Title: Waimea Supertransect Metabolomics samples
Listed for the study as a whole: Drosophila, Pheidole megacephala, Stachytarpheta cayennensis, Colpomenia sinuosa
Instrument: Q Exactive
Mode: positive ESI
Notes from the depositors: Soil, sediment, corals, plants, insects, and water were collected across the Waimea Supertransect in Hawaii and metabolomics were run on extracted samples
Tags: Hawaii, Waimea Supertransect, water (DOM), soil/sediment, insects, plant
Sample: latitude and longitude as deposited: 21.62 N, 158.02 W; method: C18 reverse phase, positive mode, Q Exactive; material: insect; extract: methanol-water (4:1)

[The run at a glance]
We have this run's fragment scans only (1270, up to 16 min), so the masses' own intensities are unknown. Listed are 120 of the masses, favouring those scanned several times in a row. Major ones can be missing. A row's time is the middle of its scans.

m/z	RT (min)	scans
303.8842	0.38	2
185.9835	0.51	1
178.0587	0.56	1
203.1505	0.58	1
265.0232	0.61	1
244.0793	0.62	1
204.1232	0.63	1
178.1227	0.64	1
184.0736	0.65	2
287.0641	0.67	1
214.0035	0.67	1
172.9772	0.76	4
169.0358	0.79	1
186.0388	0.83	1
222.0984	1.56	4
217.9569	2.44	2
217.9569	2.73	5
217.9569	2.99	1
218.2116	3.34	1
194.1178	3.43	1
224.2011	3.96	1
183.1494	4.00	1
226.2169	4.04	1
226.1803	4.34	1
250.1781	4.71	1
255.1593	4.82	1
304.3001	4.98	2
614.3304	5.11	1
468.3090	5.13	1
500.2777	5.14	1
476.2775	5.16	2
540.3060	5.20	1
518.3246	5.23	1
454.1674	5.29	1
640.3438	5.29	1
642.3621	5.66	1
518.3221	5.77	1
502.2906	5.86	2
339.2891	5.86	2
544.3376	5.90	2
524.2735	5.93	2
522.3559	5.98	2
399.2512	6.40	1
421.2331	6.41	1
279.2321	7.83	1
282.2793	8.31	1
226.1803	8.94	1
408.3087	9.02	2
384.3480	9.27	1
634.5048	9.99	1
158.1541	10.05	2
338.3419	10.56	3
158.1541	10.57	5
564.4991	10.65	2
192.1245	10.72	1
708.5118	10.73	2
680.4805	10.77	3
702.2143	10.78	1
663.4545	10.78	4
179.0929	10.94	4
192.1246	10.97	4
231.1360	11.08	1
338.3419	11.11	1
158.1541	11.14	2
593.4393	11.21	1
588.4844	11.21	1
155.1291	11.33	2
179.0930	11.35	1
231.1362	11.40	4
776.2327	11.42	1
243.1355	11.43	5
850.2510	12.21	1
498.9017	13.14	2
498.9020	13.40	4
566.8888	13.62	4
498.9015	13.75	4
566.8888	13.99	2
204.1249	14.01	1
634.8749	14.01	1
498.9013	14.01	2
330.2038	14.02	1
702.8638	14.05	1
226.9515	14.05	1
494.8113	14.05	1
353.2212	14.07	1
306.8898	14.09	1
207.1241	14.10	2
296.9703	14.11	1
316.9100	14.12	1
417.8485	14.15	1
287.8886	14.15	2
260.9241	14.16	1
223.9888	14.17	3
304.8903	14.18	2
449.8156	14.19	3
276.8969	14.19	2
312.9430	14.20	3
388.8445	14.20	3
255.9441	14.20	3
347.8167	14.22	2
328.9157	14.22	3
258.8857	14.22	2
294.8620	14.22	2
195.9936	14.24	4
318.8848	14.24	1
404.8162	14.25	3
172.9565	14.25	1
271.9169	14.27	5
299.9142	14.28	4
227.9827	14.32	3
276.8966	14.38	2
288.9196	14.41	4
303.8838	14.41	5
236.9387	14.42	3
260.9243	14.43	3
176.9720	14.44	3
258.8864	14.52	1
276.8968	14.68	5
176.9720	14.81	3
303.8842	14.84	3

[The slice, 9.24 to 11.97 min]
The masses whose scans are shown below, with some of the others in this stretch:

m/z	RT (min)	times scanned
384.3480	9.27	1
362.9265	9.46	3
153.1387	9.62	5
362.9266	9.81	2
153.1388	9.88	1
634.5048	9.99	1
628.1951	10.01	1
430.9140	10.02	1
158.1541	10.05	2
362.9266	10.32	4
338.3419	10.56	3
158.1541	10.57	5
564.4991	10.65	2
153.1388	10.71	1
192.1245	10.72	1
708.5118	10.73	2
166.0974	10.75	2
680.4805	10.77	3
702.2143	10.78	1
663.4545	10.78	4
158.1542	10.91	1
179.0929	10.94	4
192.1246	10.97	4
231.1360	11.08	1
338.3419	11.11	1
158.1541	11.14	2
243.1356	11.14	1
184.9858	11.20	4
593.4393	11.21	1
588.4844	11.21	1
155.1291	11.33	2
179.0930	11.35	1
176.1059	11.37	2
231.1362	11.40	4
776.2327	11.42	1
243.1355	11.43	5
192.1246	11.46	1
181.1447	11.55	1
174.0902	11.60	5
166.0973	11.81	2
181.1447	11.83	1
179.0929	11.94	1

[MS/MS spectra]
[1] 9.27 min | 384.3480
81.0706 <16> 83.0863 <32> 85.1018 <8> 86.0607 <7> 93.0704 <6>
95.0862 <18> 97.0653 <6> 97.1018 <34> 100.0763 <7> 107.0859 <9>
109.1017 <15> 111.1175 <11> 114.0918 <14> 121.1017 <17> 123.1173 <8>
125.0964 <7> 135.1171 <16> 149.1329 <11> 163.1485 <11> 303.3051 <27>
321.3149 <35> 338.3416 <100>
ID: Ion C23H46NO3+, likely [M+H]+ of C23H45NO3; structure open. Confidence 0.98.
Peaks:
- 81.0706 C6H9+
- 83.0863 C6H11+
- 85.1018 C6H13+
- 86.0607 C4H8NO+
- 93.0704 C7H9+
- 95.0862 C7H11+
- 97.0653 C6H9O+
- 97.1018 C7H13+
- 100.0763 C5H10NO+
- 107.0859 C8H11+
- 109.1017 C8H13+
- 111.1175 C8H15+
- 114.0918 C6H12NO+
- 121.1017 C9H13+
- 123.1173 C9H15+
- 125.0964 C8H13O+
- 135.1171 C10H15+
- 149.1329 C11H17+
- 163.1485 C12H19+
- 303.3051 C22H39+
Ranked candidates for C23H45NO3 [M+H]+:
- 23-amino-23-oxotricosanoic acid, NC(=O)CCCCCCCCCCCCCCCCCCCCCC(=O)O (0.14)
- none of these (0.86)

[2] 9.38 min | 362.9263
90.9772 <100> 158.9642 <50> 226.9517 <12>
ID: Likely salt cluster ion. Confidence 0.94.

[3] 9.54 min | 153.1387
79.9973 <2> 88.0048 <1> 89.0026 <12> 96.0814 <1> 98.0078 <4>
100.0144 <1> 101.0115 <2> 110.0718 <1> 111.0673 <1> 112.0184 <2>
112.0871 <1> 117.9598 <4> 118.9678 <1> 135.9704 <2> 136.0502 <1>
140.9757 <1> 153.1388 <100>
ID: Low-mass fragments fit 96.0814 C6H10N+. Formula: undetermined. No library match.

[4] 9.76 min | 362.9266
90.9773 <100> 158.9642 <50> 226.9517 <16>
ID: Likely salt cluster ion. Confidence 0.94.

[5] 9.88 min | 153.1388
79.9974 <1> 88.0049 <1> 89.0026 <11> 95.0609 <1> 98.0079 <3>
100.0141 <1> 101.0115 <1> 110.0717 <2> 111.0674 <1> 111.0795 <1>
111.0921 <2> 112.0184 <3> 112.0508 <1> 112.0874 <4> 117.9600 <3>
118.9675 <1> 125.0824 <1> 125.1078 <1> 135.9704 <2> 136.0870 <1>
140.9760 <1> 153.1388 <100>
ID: Mass differences fit C3H6 to 111.0921. Low-mass fragments fit 111.0921 C6H11N2+, 95.0609 C5H7N2+. Formula: undetermined. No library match.

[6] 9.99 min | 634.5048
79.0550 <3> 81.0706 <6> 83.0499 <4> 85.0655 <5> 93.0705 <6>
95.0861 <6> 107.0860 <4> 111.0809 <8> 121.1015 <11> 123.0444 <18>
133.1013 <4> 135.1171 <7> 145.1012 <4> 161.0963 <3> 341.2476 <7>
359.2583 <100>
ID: Low-mass fragments fit 135.1171 C10H15+, 123.0444 C7H7O2+, 121.1015 C9H13+, 111.0809 C7H11O+, 95.0861 C7H11+, 93.0705 C7H9+, 85.0655 C5H9O+, 81.0706 C6H9+. Formula: undetermined. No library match.

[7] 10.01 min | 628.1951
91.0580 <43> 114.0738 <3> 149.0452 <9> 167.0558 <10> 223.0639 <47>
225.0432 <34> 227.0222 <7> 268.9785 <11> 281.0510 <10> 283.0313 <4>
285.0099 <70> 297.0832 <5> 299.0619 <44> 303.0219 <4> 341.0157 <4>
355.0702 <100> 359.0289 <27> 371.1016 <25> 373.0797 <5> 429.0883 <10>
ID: Likely siloxane background ion. Confidence 0.95.

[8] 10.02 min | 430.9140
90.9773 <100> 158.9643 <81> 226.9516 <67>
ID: Likely salt cluster ion. Confidence 0.84.

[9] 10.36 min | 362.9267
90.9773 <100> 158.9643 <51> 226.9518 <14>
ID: Likely salt cluster ion. Confidence 0.94.

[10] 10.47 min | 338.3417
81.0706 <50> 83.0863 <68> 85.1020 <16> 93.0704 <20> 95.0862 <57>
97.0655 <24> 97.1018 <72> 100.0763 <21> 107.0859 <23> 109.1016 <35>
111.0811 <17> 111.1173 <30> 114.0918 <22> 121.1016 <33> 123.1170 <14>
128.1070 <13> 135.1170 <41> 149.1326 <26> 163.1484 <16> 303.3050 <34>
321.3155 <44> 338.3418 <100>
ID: Ion C22H44NO+, likely [M+H]+ of C22H43NO; structure open. Confidence 0.98. Likely class: Fatty Acyls.
Peaks:
- 81.0706 C6H9+
- 83.0863 C6H11+
- 85.1020 C6H13+
- 93.0704 C7H9+
- 95.0862 C7H11+
- 97.0655 C6H9O+
- 97.1018 C7H13+
- 100.0763 C5H10NO+
- 107.0859 C8H11+
- 109.1016 C8H13+
- 111.0811 C7H11O+
- 111.1173 C8H15+
- 114.0918 C6H12NO+
- 121.1016 C9H13+
- 123.1170 C9H15+
- 128.1070 C7H14NO+
- 135.1170 C10H15+
- 149.1326 C11H17+
- 163.1484 C12H19+
- 303.3050 C22H39+ (loss of H2O + NH3)
- 321.3155 C22H41O+ (loss of NH3)
- 338.3418 C22H44NO+ (precursor)

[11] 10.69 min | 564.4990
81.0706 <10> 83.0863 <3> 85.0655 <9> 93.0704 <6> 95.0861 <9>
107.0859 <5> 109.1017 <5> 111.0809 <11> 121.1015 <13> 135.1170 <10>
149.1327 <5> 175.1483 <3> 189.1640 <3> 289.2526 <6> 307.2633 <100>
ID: Ion C35H66NO4+, likely [M+NH4]+ of C35H62O4; structure open.

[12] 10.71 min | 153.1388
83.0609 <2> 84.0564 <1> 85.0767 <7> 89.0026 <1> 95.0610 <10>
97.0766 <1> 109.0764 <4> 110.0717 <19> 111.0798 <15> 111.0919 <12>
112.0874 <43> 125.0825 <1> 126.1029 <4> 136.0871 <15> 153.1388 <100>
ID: Ion formula probably C9H17N2+. This spectrum alone may not be enough to confirm it.

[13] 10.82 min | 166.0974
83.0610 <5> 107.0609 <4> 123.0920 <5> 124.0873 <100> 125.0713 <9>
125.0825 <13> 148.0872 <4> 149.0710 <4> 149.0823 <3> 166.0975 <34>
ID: Ion C8H12N3O+, likely [M+H]+ of C8H11N3O; structure open. Confidence 0.88.
Peaks:
- 83.0610 C4H7N2+ (loss of C4H5NO)
- 107.0609 C6H7N2+ (loss of C2H5NO)
- 123.0920 C7H11N2+ (loss of HNCO)
- 124.0873 C6H10N3+ (loss of C2H2O)
- 125.0713 C6H9N2O+ (loss of C2H3N)
- 166.0975 C8H12N3O+ (precursor)
Ranked candidates for C8H11N3O [M+H]+:
- N-(2,5-dimethylpyrimidin-4-yl)acetamide, CC(=O)Nc1nc(C)ncc1C (in silico) (0.09)
- CC(=O)Nc1cnc(C)nc1C (in silico) (0.04)
- CC(=O)Nc1nc(C)cnc1C (in silico) (0.04)
- none of these (0.83)

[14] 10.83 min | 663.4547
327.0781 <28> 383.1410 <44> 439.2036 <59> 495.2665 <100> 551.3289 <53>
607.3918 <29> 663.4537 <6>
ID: Level 2: Tris(2,4-di-tert-butylphenyl)phosphate | C42H63O4P | [M+H]+ | c1(C(C)(C)C)ccc(OP(=O)(Oc2ccc(C(C)(C)C)cc2C(C)(C)C)Oc2ccc(C(C)(C)C)cc2C(C)(C)C)c(C(C)(C)C)c1. Compound class: Organic acids and derivatives > Organic phosphoric acids and derivatives.
Peaks:
- 495.2665 C30H40O4P+
- 607.3918 C38H56O4P+ (loss of C4H8)
- 663.4537 C42H64O4P+ (precursor)

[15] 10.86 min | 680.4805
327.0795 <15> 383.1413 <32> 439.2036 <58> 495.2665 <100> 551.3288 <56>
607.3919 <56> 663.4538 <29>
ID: Appears at about the same time as scan 14, and the two masses fit one molecule, C42H63O4P, as [M+H]+ there and [M+NH4]+ here. Likely Tris(2,4-di-tert-butylphenyl)phosphate, CC(C)(C)c1ccc(OP(=O)(Oc2ccc(C(C)(C)C)cc2C(C)(C)C)Oc2ccc(C(C)(C)C)cc2C(C)(C)C)c(C(C)(C)C)c1 (C42H63O4P, [M+NH4]+). Confidence 0.84. Likely class: Organic phosphoric acids and derivatives.
Peaks:
- 327.0795 C18H16O4P+
- 383.1413 C22H24O4P+
- 495.2665 C30H40O4P+
- 607.3919 C38H56O4P+ (loss of C4H11N)
Ranked candidates for C42H63O4P [M+NH4]+:
- Tris(2,4-di-tert-butylphenyl)phosphate, CC(C)(C)c1ccc(OP(=O)(Oc2ccc(C(C)(C)C)cc2C(C)(C)C)Oc2ccc(C(C)(C)C)cc2C(C)(C)C)c(C(C)(C)C)c1 (0.84)
- none of these (0.16)

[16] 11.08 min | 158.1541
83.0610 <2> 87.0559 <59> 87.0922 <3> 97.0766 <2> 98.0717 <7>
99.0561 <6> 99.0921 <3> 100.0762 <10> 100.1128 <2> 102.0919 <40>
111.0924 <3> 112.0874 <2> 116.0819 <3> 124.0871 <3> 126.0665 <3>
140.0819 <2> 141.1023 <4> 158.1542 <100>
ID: Ion formula probably C9H20NO+. This spectrum alone may not be enough to confirm it.

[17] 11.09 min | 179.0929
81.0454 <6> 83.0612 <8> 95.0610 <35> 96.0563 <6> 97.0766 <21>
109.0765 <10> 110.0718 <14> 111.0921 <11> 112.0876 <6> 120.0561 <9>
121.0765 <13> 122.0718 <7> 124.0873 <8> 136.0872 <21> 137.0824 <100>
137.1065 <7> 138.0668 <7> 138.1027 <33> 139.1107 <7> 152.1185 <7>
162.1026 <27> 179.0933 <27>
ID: Ion C8H11N4O+, likely [M+H]+ of C8H10N4O; structure open. Confidence 0.86.
Peaks:
- 81.0454 C4H5N2+ (loss of C4H6N2O)
- 83.0612 C4H7N2+ (loss of C4H4N2O)
- 95.0610 C5H7N2+ (loss of C3H4N2O)
- 96.0563 C4H6N3+ (loss of C4H5NO)
- 97.0766 C5H9N2+ (loss of C3H2N2O)
- 109.0765 C6H9N2+ (loss of C2H2N2O)
- 110.0718 C5H8N3+ (loss of C3H3NO)
- 111.0921 C6H11N2+ (loss of C2N2O)
- 112.0876 C5H10N3+ (loss of C3HNO)
- 120.0561 C6H6N3+ (loss of C2H5NO)
- 121.0765 C7H9N2+ (loss of CH2N2O)
- 122.0718 C6H8N3+ (loss of C2H3NO)
- 124.0873 C6H10N3+ (loss of C2HNO)
- 136.0872 C7H10N3+ (loss of HNCO)
- 137.0824 C6H9N4+ (loss of C2H2O)
- 138.0668 C6H8N3O+ (loss of C2H3N)
- 179.0933 C8H11N4O+ (precursor)

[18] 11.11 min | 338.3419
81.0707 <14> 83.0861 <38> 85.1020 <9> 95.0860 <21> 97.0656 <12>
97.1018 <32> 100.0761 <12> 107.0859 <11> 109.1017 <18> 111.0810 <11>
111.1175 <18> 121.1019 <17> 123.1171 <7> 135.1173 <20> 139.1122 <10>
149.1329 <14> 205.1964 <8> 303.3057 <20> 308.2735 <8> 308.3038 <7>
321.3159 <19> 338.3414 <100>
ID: Ion C22H44NO+, likely [M+H]+ of C22H43NO; structure open. Confidence 0.94. Likely class: Fatty Acyls.
Peaks:
- 81.0707 C6H9+
- 83.0861 C6H11+
- 85.1020 C6H13+
- 95.0860 C7H11+
- 97.0656 C6H9O+
- 97.1018 C7H13+
- 100.0761 C5H10NO+
- 107.0859 C8H11+
- 109.1017 C8H13+
- 111.0810 C7H11O+
- 111.1175 C8H15+
- 121.1019 C9H13+
- 123.1171 C9H15+
- 135.1173 C10H15+
- 139.1122 C9H15O+
- 149.1329 C11H17+
- 303.3057 C22H39+ (loss of H2O + NH3)
- 321.3159 C22H41O+ (loss of NH3)
- 338.3414 C22H44NO+ (precursor)

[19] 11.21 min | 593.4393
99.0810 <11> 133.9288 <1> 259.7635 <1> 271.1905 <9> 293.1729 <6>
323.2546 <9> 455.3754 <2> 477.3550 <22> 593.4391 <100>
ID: Ion formula C33H62NaO7+; adduct and structure open. Another ion of the same compound would help confirm this.

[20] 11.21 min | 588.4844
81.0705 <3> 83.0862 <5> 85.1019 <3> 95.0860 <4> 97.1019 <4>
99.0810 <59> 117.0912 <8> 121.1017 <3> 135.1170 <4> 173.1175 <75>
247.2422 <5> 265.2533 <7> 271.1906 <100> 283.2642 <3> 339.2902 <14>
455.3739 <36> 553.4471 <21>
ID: Ion formula C33H66NO7+; adduct and structure open. Confidence 0.96. Likely class: Glycerolipids.
Peaks:
- 83.0862 C6H11+
- 95.0860 C7H11+
- 99.0810 C6H11O+
- 117.0912 C6H13O2+
- 135.1170 C10H15+
- 173.1175 C9H17O3+
- 247.2422 C18H31+
- 265.2533 C18H33O+
- 339.2902 C21H39O3+
- 455.3739 C27H51O5+
- 553.4471 C33H61O6+ (loss of H2O + NH3)

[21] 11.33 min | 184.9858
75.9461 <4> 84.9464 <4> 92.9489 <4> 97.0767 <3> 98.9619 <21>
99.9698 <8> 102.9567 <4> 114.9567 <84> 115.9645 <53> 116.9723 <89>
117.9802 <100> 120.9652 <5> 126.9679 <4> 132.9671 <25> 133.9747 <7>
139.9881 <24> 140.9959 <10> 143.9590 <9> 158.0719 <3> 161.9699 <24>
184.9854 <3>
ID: Likely inorganic or metal-containing ion. Confidence 0.80.

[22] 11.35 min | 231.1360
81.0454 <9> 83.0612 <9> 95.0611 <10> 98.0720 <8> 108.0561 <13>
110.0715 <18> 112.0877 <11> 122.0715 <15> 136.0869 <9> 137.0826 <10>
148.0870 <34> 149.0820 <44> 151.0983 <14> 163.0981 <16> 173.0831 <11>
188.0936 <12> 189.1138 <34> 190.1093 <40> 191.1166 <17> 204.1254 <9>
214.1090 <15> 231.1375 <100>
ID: Ion formula probably C11H15N6+. Another ion of the same compound would help confirm this. Confidence 0.88.
Peaks:
- 81.0454 C4H5N2+
- 83.0612 C4H7N2+
- 95.0611 C5H7N2+
- 98.0720 C4H8N3+
- 108.0561 C5H6N3+
- 110.0715 C5H8N3+
- 112.0877 C5H10N3+
- 122.0715 C6H8N3+
- 136.0869 C7H10N3+ (loss of C4H5N3)
- 137.0826 C6H9N4+ (loss of C5H6N2)
- 148.0870 C8H10N3+ (loss of C3H5N3)
- 149.0820 C7H9N4+ (loss of C4H6N2)
- 151.0983 C7H11N4+ (loss of C4H4N2)
- 163.0981 C8H11N4+ (loss of C3H4N2)
- 173.0831 C9H9N4+ (loss of C2H6N2)
- 188.0936 C9H10N5+ (loss of C2H5N)
- 189.1138 C10H13N4+ (loss of CH2N2)
- 190.1093 C9H12N5+ (loss of C2H3N)
- 191.1166 C9H13N5+•
- 204.1254 C10H14N5+ (loss of HCN)
- 214.1090 C11H12N5+ (loss of NH3)
- 231.1375 C11H15N6+ (precursor)

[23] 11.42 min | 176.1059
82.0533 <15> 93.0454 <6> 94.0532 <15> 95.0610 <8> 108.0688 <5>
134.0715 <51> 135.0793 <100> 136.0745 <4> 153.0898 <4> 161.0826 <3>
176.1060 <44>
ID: Low-mass fragments fit 134.0715 C7H8N3+. Formula: undetermined. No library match.

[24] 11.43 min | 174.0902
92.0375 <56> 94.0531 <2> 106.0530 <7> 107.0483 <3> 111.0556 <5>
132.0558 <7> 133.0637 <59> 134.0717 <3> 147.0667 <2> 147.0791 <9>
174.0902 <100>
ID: Mass differences fit HCN to 147.0791. Low-mass fragments fit 134.0717 C7H8N3+, 132.0558 C7H6N3+. Formula: undetermined. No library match.

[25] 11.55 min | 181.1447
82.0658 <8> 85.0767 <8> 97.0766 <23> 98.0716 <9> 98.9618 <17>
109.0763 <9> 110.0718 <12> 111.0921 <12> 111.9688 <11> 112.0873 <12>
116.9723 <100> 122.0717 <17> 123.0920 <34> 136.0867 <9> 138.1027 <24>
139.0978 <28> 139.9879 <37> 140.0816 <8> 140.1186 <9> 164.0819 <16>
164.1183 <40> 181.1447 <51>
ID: Ion formula C9H17N4+; adduct and structure open. Confidence 0.95.
Peaks:
- 82.0658 C5H8N+ (loss of C4H9N3)
- 85.0767 C4H9N2+ (loss of C5H8N2)
- 97.0766 C5H9N2+ (loss of C4H8N2)
- 98.0716 C4H8N3+ (loss of C5H9N)
- 109.0763 C6H9N2+ (loss of C3H8N2)
- 110.0718 C5H8N3+ (loss of C4H9N)
- 111.0921 C6H11N2+ (loss of C3H6N2)
- 112.0873 C5H10N3+ (loss of C4H7N)
- 122.0717 C6H8N3+ (loss of C3H9N)
- 123.0920 C7H11N2+ (loss of C2H6N2)
- 136.0867 C7H10N3+ (loss of C2H7N)
- 138.1027 C7H12N3+ (loss of C2H5N)
- 139.0978 C6H11N4+ (loss of C3H6)
- 140.1186 C7H14N3+ (loss of C2H3N)
- 164.1183 C9H14N3+ (loss of NH3)
- 181.1447 C9H17N4+ (precursor)

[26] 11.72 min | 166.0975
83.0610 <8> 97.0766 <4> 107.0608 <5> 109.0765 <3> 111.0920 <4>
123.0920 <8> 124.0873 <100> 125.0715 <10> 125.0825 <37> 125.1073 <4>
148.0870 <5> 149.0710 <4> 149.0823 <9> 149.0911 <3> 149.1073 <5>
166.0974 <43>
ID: Ion C8H12N3O+, likely [M+H]+ of C8H11N3O; structure open. Confidence 0.87.
Peaks:
- 83.0610 C4H7N2+ (loss of C4H5NO)
- 107.0608 C6H7N2+ (loss of C2H5NO)
- 123.0920 C7H11N2+ (loss of HNCO)
- 124.0873 C6H10N3+ (loss of C2H2O)
- 125.0715 C6H9N2O+ (loss of C2H3N)
- 148.0870 C8H10N3+ (loss of H2O)
- 149.0710 C8H9N2O+ (loss of NH3)
- 166.0974 C8H12N3O+ (precursor)
Ranked candidates for C8H11N3O [M+H]+:
- N-(2,5-dimethylpyrimidin-4-yl)acetamide, CC(=O)Nc1nc(C)ncc1C (in silico) (0.09)
- CC(=O)Nc1cnc(C)nc1C (in silico) (0.04)
- CC(=O)Nc1nc(C)cnc1C (in silico) (0.04)
- none of these (0.83)

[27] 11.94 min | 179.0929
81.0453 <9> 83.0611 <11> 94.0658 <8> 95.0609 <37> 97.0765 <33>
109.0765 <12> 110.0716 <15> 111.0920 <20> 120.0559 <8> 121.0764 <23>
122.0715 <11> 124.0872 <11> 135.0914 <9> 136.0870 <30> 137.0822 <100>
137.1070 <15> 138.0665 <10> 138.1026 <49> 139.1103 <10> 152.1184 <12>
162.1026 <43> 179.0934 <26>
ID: Ion C8H11N4O+, likely [M+H]+ of C8H10N4O; structure open. Confidence 0.86.
Peaks:
- 81.0453 C4H5N2+ (loss of C4H6N2O)
- 83.0611 C4H7N2+ (loss of C4H4N2O)
- 94.0658 C6H8N+ (loss of C2H3N3O)
- 95.0609 C5H7N2+ (loss of C3H4N2O)
- 97.0765 C5H9N2+ (loss of C3H2N2O)
- 109.0765 C6H9N2+ (loss of C2H2N2O)
- 110.0716 C5H8N3+ (loss of C3H3NO)
- 111.0920 C6H11N2+ (loss of C2N2O)
- 120.0559 C6H6N3+ (loss of C2H5NO)
- 121.0764 C7H9N2+ (loss of CH2N2O)
- 122.0715 C6H8N3+ (loss of C2H3NO)
- 124.0872 C6H10N3+ (loss of C2HNO)
- 136.0870 C7H10N3+ (loss of HNCO)
- 137.0822 C6H9N4+ (loss of C2H2O)
- 138.0665 C6H8N3O+ (loss of C2H3N)
- 179.0934 C8H11N4O+ (precursor)

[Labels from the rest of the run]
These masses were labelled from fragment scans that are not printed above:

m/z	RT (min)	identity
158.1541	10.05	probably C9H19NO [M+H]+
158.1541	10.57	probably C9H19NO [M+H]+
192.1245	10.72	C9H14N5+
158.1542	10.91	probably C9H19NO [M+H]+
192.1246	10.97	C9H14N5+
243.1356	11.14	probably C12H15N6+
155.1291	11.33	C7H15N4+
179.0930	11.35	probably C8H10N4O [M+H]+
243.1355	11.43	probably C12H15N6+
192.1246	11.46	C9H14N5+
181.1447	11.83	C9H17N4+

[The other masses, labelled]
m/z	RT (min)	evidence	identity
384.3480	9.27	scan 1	probably C23H45NO3 [M+H]+
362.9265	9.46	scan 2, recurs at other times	probably a salt cluster ion (perhaps background, or a peak's tail)
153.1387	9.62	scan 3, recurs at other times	unknown (perhaps background, or a peak's tail)
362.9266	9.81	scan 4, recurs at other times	probably a salt cluster ion (perhaps background, or a peak's tail)
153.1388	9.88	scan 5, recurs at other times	unknown (perhaps background, or a peak's tail)
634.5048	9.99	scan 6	unknown
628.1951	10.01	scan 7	probably a siloxane background ion
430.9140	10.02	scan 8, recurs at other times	probably a salt cluster ion (perhaps background, or a peak's tail)
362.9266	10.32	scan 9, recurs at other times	probably a salt cluster ion (perhaps background, or a peak's tail)
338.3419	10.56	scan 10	probably C22H43NO [M+H]+
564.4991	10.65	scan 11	probably C35H62O4 [M+NH4]+
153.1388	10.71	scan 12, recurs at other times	tentatively C9H17N2+ (perhaps background, or a peak's tail)
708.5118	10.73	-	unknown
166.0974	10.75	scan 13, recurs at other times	probably C8H11N3O [M+H]+ (perhaps background, or a peak's tail)
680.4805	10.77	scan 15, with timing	probably [M+NH4]+ of the molecule that gives 663.4545 (putatively Tris(2,4-di-tert-butylphenyl)phosphate), usually a lab contaminant
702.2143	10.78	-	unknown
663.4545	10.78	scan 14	putatively Tris(2,4-di-tert-butylphenyl)phosphate, C42H63O4P [M+H]+, usually a lab contaminant
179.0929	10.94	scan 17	probably C8H10N4O [M+H]+
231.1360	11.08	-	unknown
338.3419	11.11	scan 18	probably C22H43NO [M+H]+
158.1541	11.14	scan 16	tentatively C9H20NO+
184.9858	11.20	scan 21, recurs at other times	probably an inorganic or metal-containing ion (perhaps background, or a peak's tail)
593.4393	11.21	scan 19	probably C33H62NaO7+
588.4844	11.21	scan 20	C33H66NO7+
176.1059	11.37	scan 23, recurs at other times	unknown (perhaps background, or a peak's tail)
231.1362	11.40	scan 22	tentatively C11H15N6+
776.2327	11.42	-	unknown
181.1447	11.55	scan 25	C9H17N4+
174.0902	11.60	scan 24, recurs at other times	unknown (perhaps background, or a peak's tail)
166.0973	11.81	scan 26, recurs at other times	probably C8H11N3O [M+H]+ (perhaps background, or a peak's tail)
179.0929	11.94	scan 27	probably C8H10N4O [M+H]+

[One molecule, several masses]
- At 10.78 min, 2 masses probably come from one molecule, putatively Tris(2,4-di-tert-butylphenyl)phosphate (C42H63O4P), usually a lab contaminant: 663.4545 [M+H]+ and 680.4805 [M+NH4]+.